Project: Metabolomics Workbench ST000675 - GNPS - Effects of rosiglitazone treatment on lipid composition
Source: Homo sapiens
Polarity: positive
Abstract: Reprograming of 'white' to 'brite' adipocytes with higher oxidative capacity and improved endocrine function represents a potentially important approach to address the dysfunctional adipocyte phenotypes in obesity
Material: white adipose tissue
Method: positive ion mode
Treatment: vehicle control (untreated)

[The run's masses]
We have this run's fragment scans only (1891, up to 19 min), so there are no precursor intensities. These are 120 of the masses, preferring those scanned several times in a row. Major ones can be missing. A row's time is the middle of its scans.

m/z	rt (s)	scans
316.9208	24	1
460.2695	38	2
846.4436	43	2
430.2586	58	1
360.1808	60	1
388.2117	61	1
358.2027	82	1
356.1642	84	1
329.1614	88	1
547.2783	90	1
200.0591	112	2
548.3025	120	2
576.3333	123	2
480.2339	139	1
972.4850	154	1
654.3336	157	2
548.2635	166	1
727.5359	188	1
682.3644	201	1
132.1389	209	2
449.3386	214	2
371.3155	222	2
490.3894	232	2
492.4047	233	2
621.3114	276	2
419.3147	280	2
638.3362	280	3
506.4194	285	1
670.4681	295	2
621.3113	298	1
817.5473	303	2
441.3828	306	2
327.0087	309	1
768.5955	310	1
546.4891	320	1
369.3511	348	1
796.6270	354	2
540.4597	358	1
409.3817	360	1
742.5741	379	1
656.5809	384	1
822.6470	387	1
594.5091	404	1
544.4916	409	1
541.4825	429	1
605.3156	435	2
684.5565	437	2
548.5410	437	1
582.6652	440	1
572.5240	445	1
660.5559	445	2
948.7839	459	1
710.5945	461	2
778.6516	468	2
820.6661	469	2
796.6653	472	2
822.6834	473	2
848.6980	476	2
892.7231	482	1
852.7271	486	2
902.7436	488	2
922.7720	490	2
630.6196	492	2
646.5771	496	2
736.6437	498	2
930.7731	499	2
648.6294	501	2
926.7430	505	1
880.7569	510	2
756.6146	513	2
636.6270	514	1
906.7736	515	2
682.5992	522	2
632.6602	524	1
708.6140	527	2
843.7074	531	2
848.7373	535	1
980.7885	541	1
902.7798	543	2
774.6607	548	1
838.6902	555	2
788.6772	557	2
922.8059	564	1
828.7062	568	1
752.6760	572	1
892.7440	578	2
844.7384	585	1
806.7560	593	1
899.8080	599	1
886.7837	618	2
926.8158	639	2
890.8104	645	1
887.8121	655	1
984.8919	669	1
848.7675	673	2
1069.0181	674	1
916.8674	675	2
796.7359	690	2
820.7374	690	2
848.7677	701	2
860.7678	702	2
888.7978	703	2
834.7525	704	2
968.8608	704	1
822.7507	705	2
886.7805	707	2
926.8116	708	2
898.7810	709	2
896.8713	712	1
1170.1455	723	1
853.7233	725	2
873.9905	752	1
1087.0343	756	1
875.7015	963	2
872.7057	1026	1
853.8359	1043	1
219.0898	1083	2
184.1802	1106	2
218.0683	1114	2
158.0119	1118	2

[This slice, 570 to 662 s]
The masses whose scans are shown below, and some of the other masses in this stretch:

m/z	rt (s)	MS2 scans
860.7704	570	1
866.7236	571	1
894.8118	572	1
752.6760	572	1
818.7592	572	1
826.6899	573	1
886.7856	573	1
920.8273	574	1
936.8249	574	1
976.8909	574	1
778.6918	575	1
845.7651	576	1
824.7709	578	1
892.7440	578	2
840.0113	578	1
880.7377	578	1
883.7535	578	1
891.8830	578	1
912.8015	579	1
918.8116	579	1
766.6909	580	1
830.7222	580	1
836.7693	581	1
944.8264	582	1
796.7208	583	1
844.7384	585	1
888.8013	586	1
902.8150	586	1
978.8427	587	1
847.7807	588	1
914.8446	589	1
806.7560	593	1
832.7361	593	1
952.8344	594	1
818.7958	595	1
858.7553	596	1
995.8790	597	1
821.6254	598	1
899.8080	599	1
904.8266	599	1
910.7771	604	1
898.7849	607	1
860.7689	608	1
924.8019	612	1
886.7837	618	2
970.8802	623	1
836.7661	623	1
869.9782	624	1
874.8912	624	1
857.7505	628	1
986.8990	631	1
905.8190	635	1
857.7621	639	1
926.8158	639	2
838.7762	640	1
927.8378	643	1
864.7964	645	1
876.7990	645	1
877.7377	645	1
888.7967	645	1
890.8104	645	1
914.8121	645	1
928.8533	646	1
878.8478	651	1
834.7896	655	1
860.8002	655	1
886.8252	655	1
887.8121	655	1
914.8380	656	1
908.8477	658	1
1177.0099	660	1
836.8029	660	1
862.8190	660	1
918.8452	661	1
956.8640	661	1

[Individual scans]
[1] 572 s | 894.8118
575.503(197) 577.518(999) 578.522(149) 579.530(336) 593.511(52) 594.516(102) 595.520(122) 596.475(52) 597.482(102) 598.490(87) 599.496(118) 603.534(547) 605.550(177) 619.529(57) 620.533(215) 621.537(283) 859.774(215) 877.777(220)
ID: Best ion formula, uncertain: C55H108NO7+. Confidence 0.77.
Peak assignments:
577.518: C37H69O4+
579.530: C37H71O4+
593.511: C37H69O5+
594.516: C36H68NO5+
605.550: C39H73O4+
859.774: C55H103O6+ loss of H2O + NH3

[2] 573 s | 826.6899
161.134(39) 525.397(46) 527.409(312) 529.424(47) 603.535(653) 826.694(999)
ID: The ion is C50H93NNaO6+. This ion alone may not settle the call. Confidence 0.95.
Peak assignments:
161.134: C12H17+
525.397: C32H54NaO4+
527.409: C32H56NaO4+
826.694: C50H93NNaO6+ (precursor)

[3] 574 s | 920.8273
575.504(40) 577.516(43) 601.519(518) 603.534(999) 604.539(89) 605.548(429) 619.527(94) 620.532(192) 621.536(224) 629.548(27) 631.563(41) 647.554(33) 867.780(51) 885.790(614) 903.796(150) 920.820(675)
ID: The ion is C57H110NO7+. Confidence 0.98.
Peak assignments:
575.504: C37H67O4+
577.516: C37H69O4+
603.534: C39H71O4+
605.548: C39H73O4+
619.527: C39H71O5+
620.532: C38H70NO5+
631.563: C41H75O4+
867.780: C57H103O5+ loss of 2 H2O + NH3
885.790: C57H105O6+ loss of H2O + NH3
903.796: C57H107O7+ loss of NH3
920.820: C57H110NO7+ (precursor)

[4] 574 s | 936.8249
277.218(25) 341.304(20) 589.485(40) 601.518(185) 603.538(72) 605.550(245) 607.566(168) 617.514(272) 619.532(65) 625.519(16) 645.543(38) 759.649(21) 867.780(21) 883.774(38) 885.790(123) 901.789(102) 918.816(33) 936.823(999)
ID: Best ion formula, uncertain: C57H110NO8+. Confidence 0.80.
Peak assignments:
277.218: C18H29O2+
341.304: C21H41O3+
603.538: C39H71O4+
605.550: C39H73O4+
607.566: C39H75O4+
619.532: C39H71O5+
883.774: C57H103O6+ loss of 2 H2O + NH3
901.789: C57H105O7+ loss of H2O + NH3
918.816: C57H108NO7+ loss of H2O
936.823: C57H110NO8+ (precursor)

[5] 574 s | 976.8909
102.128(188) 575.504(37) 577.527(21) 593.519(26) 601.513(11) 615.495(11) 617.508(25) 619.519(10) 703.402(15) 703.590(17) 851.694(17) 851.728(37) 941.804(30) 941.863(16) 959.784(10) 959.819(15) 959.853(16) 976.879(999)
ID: Low-mass fragments fit 102.128 C6H16N+.

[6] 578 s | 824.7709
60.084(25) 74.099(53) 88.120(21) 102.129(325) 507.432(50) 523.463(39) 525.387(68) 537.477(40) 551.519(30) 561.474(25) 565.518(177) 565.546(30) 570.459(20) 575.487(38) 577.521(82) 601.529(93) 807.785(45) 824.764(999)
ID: Best ion formula, uncertain: C51H102NO6+. Confidence 0.74. Class: Glycerolipids.
Peak assignments:
565.518: C36H69O4+
824.764: C51H102NO6+ (precursor)

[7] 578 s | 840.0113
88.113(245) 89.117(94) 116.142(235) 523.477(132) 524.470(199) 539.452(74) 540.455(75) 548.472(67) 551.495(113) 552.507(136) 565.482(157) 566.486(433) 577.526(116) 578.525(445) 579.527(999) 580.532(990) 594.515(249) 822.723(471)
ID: Low-mass fragments fit 116.142 C7H18N+, 88.113 C5H14N+.

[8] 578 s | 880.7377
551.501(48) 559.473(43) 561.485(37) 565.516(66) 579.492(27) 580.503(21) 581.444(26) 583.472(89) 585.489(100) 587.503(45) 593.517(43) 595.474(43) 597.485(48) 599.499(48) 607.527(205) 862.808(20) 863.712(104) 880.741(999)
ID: Level 3: TG 53:7 | C56H94O6 | [M+NH4]+.
Peak assignments:
551.501: C35H67O4+
559.473: C36H63O4+
561.485: C36H65O4+
565.516: C36H69O4+
583.472: C38H63O4+
585.489: C38H65O4+
587.503: C38H67O4+
593.517: C37H69O5+
595.474: C39H63O4+
597.485: C39H65O4+
599.499: C39H67O4+
607.527: C38H71O5+
863.712: C56H95O6+ loss of NH3
880.741: C56H98NO6+ (precursor)

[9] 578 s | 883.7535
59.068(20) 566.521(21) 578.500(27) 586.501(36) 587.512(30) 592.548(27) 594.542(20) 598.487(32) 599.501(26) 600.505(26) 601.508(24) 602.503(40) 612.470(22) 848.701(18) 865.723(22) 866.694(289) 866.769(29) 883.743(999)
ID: Best ion formula, uncertain: C55H99N2O6+. This ion alone may not settle the call.

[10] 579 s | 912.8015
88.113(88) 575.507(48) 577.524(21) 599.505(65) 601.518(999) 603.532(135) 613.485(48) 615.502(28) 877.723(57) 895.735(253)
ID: Ion C58H106NO6+, likely [M+NH4]+ of C58H102O6; structure open. Confidence 0.91. Class: Glycerolipids. This scan alone may not settle the call.
Peak assignments:
575.507: C37H67O4+
599.505: C39H67O4+
601.518: C39H69O4+
603.532: C39H71O4+
613.485: C39H65O5+

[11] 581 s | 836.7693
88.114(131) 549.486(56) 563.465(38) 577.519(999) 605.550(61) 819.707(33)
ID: Ion C52H102NO6+, likely [M+NH4]+ of C52H98O6; structure open. Confidence 0.96.
Peak assignments:
549.486: C35H65O4+
577.519: C37H69O4+
605.550: C39H73O4+

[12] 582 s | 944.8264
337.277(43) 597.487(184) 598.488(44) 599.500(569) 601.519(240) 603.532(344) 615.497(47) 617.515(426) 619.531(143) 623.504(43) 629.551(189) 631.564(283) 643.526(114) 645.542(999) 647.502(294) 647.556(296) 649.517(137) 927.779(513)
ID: Ion C59H110NO7+, likely [M+NH4]+ of C59H106O7; structure open. Confidence 0.93.
Peak assignments:
599.500: C39H67O4+
601.519: C39H69O4+
603.532: C39H71O4+
615.497: C39H67O5+
617.515: C39H69O5+
619.531: C39H71O5+
629.551: C41H73O4+
631.564: C41H75O4+
643.526: C41H71O5+
645.542: C41H73O5+
647.556: C41H75O5+

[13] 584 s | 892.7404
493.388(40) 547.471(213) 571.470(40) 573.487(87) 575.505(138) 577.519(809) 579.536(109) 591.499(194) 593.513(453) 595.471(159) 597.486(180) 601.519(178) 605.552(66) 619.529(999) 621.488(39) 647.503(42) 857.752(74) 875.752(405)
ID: Best ion formula, uncertain: C57H98NO6+.
Peak assignments:
493.388: C30H53O5+
547.471: C35H63O4+
573.487: C37H65O4+
575.505: C37H67O4+
577.519: C37H69O4+
579.536: C37H71O4+
591.499: C37H67O5+
593.513: C37H69O5+
595.471: C39H63O4+
597.486: C39H65O4+
601.519: C39H69O4+
605.552: C39H73O4+
619.529: C39H71O5+
647.503: C43H67O4+

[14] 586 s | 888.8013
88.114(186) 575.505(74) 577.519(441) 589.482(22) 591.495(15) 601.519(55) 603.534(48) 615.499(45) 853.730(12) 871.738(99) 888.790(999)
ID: The ion is C56H106NO6+. Confidence 0.91.
Peak assignments:
575.505: C37H67O4+
577.519: C37H69O4+
589.482: C37H65O5+
601.519: C39H69O4+
603.534: C39H71O4+

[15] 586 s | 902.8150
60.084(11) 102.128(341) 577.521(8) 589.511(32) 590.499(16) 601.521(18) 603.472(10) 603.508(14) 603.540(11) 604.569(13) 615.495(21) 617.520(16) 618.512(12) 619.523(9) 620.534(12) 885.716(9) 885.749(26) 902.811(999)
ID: The ion is C57H108NO6+. Confidence 0.99.
Peak assignments:
601.521: C39H69O4+
617.520: C39H69O5+
902.811: C57H108NO6+ (precursor)

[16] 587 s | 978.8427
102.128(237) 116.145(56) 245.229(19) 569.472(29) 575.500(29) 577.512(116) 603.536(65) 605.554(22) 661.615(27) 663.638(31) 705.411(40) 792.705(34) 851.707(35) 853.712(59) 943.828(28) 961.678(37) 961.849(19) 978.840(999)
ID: Best ion formula, uncertain: C63H112NO6+. Confidence 0.67.
Peak assignments:
245.229: C18H29+
575.500: C37H67O4+
603.536: C39H71O4+
605.554: C39H73O4+
661.615: C43H81O4+
663.638: C47H83O+
792.705: C49H94NO6+ loss of C14H18
851.707: C55H95O6+ loss of C8H17N
978.840: C63H112NO6+ (precursor)

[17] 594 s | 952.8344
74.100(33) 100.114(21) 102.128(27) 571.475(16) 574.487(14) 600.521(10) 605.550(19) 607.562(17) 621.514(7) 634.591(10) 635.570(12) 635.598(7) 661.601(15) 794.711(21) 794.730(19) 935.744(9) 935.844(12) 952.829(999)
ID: Best ion formula, uncertain: C61H110NO6+. Confidence 0.71.
Peak assignments:
571.475: C37H63O4+
574.487: C36H64NO4+
600.521: C35H70NO6+
605.550: C39H73O4+
607.562: C39H75O4+
621.514: C38H69O6+
634.591: C44H76NO+
635.598: C41H79O4+
794.711: C52H92NO4+ loss of C9H18O2
794.730: C49H96NO6+ loss of C12H14
952.829: C61H110NO6+ (precursor)

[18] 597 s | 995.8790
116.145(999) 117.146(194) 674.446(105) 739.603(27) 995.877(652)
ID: Best ion formula, uncertain: C64H116NO6+. What was isolated is the M+1 isotope of that ion. Confidence 0.73.

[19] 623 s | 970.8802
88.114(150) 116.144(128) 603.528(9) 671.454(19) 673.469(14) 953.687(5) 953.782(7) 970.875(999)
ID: Low-mass fragments fit 116.144 C7H18N+, 88.114 C5H14N+.

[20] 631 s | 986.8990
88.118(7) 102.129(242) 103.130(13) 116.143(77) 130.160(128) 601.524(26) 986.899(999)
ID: Low-mass fragments fit 130.160 C8H20N+, 116.143 C7H18N+, 102.129 C6H16N+.

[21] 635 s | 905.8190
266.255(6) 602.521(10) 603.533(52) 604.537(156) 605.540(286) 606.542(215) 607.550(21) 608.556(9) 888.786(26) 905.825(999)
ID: Best ion formula, uncertain: C56H109N2O6+. This ion alone may not settle the call. Confidence 0.58.
Peak assignments:
606.542: C38H72NO4+
905.825: C56H109N2O6+ (precursor)

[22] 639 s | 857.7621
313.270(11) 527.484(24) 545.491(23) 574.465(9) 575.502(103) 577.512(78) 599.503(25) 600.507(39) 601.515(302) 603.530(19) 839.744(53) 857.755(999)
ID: Best ion formula, uncertain: C55H101O6+.
Peak assignments:
527.484: C36H63O2+
545.491: C36H65O3+
575.502: C37H67O4+
599.503: C39H67O4+
601.515: C39H69O4+
603.530: C39H71O4+
839.744: C55H99O5+ loss of H2O
857.755: C55H101O6+ (precursor)

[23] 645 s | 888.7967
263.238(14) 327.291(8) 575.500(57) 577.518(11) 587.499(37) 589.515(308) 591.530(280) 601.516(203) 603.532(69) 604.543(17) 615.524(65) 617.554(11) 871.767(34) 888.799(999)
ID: The ion is C56H106NO6+. Confidence 1.00.
Peak assignments:
263.238: C18H31O+
575.500: C37H67O4+
587.499: C38H67O4+
589.515: C38H69O4+
591.530: C38H71O4+
601.516: C39H69O4+
603.532: C39H71O4+
888.799: C56H106NO6+ (precursor)

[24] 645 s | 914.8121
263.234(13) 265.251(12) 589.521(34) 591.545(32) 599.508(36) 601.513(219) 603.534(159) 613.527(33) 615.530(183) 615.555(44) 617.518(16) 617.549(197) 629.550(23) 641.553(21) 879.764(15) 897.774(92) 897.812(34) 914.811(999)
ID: The ion is C58H108NO6+. Confidence 1.00.
Peak assignments:
265.251: C18H33O+
589.521: C38H69O4+
599.508: C39H67O4+
603.534: C39H71O4+
615.530: C40H71O4+
615.555: C37H75O6+
617.518: C39H69O5+
617.549: C40H73O4+
629.550: C41H73O4+
641.553: C42H73O4+
914.811: C58H108NO6+ (precursor)

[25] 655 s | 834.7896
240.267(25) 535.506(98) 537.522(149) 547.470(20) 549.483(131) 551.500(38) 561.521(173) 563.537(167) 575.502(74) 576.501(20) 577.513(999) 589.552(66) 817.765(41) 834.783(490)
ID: The ion is C53H104NO5+. Confidence 0.99.
Peak assignments:
535.506: C35H67O3+
537.522: C35H69O3+
549.483: C35H65O4+
561.521: C37H69O3+
563.537: C37H71O3+
589.552: C39H73O3+
817.765: C53H101O5+ loss of NH3
834.783: C53H104NO5+ (precursor)

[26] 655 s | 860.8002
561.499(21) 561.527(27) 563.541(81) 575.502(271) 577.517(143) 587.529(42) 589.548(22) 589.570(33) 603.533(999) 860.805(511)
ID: Ion C55H106NO5+, likely [M+NH4]+ of C55H102O5; structure open. Confidence 0.95. Class: Glycerolipids.
Peak assignments:
563.541: C37H71O3+
575.502: C37H67O4+
577.517: C37H69O4+
603.533: C39H71O4+
860.805: C55H106NO5+ (precursor)

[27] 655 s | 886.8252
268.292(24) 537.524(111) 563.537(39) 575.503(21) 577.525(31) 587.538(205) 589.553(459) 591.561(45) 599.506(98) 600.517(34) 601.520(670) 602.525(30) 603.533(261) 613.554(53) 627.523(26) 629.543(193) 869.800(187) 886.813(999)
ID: The ion is C57H108NO5+. Confidence 0.98.
Peak assignments:
537.524: C35H69O3+
563.537: C37H71O3+
577.525: C37H69O4+
587.538: C39H71O3+
589.553: C39H73O3+
601.520: C39H69O4+
603.533: C39H71O4+
613.554: C41H73O3+
869.800: C57H105O5+ loss of NH3
886.813: C57H108NO5+ (precursor)

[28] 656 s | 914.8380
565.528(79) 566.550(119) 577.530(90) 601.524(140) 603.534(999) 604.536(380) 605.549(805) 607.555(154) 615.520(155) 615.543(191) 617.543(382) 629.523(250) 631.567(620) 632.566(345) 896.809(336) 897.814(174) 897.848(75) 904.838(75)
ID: Best ion formula, uncertain: C59H110NO5+. What was isolated is the M+2 isotope of that ion. Confidence 0.62.

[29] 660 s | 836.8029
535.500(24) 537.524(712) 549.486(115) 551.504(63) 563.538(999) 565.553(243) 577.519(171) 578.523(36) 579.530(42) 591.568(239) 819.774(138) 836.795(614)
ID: Lipid TG O-50:1 (C53H102O5, [M+NH4]+), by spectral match.
Peak assignments:
537.524: C35H69O3+
551.504: C35H67O4+
563.538: C37H71O3+
565.553: C37H73O3+

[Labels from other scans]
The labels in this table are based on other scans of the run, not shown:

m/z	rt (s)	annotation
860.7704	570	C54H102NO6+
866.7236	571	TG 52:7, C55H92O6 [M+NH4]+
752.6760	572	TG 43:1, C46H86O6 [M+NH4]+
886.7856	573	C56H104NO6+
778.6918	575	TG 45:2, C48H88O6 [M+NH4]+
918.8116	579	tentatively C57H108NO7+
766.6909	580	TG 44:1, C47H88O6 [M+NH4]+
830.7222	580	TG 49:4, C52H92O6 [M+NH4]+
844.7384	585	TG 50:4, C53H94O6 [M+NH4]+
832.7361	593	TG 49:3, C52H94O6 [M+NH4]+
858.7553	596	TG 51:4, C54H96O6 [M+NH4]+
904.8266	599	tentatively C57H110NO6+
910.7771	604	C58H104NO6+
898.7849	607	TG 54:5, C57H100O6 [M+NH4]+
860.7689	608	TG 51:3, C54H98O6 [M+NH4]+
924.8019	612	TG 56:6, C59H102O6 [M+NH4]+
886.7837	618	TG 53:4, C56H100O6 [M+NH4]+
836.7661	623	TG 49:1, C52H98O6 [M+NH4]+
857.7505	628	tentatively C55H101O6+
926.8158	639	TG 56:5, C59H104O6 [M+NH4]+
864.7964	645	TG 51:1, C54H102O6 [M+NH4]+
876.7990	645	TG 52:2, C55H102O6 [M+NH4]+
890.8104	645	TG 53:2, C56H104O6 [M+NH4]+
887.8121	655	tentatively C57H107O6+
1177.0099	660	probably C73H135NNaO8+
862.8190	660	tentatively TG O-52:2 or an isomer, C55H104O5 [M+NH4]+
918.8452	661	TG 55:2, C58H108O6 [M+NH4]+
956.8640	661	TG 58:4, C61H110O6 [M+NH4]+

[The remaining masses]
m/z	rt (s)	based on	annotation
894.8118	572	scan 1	tentatively C55H108NO7+
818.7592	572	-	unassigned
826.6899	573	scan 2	probably C50H93NNaO6+
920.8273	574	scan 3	C57H110NO7+
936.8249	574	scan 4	tentatively C57H110NO8+
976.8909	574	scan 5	unassigned
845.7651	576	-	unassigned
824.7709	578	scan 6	tentatively C51H102NO6+
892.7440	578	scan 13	tentatively C57H98NO6+
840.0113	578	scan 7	unassigned
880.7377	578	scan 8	TG 53:7, C56H94O6 [M+NH4]+
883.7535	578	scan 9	tentatively C55H99N2O6+
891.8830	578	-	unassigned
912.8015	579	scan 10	probably C58H102O6 [M+NH4]+
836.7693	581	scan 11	probably C52H98O6 [M+NH4]+
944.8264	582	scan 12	probably C59H106O7 [M+NH4]+
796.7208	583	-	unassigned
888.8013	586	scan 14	C56H106NO6+
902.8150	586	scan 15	C57H108NO6+
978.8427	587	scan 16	tentatively C63H112NO6+
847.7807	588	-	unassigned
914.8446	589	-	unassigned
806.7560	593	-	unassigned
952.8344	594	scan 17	tentatively C61H110NO6+
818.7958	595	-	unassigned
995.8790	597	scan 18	perhaps an isotope peak of C64H116NO6+
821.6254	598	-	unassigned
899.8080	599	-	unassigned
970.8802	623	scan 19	unassigned
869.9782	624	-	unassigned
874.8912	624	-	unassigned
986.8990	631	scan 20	unassigned
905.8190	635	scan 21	tentatively C56H109N2O6+
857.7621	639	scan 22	tentatively C55H101O6+
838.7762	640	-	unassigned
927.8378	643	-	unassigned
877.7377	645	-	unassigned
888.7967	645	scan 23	C56H106NO6+
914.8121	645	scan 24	C58H108NO6+
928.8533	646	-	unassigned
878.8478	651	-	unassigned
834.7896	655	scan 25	C53H104NO5+
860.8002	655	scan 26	probably C55H102O5 [M+NH4]+
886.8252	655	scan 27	C57H108NO5+
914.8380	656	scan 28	perhaps an isotope peak of C59H110NO5+
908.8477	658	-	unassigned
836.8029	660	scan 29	putatively TG O-50:1, C53H102O5 [M+NH4]+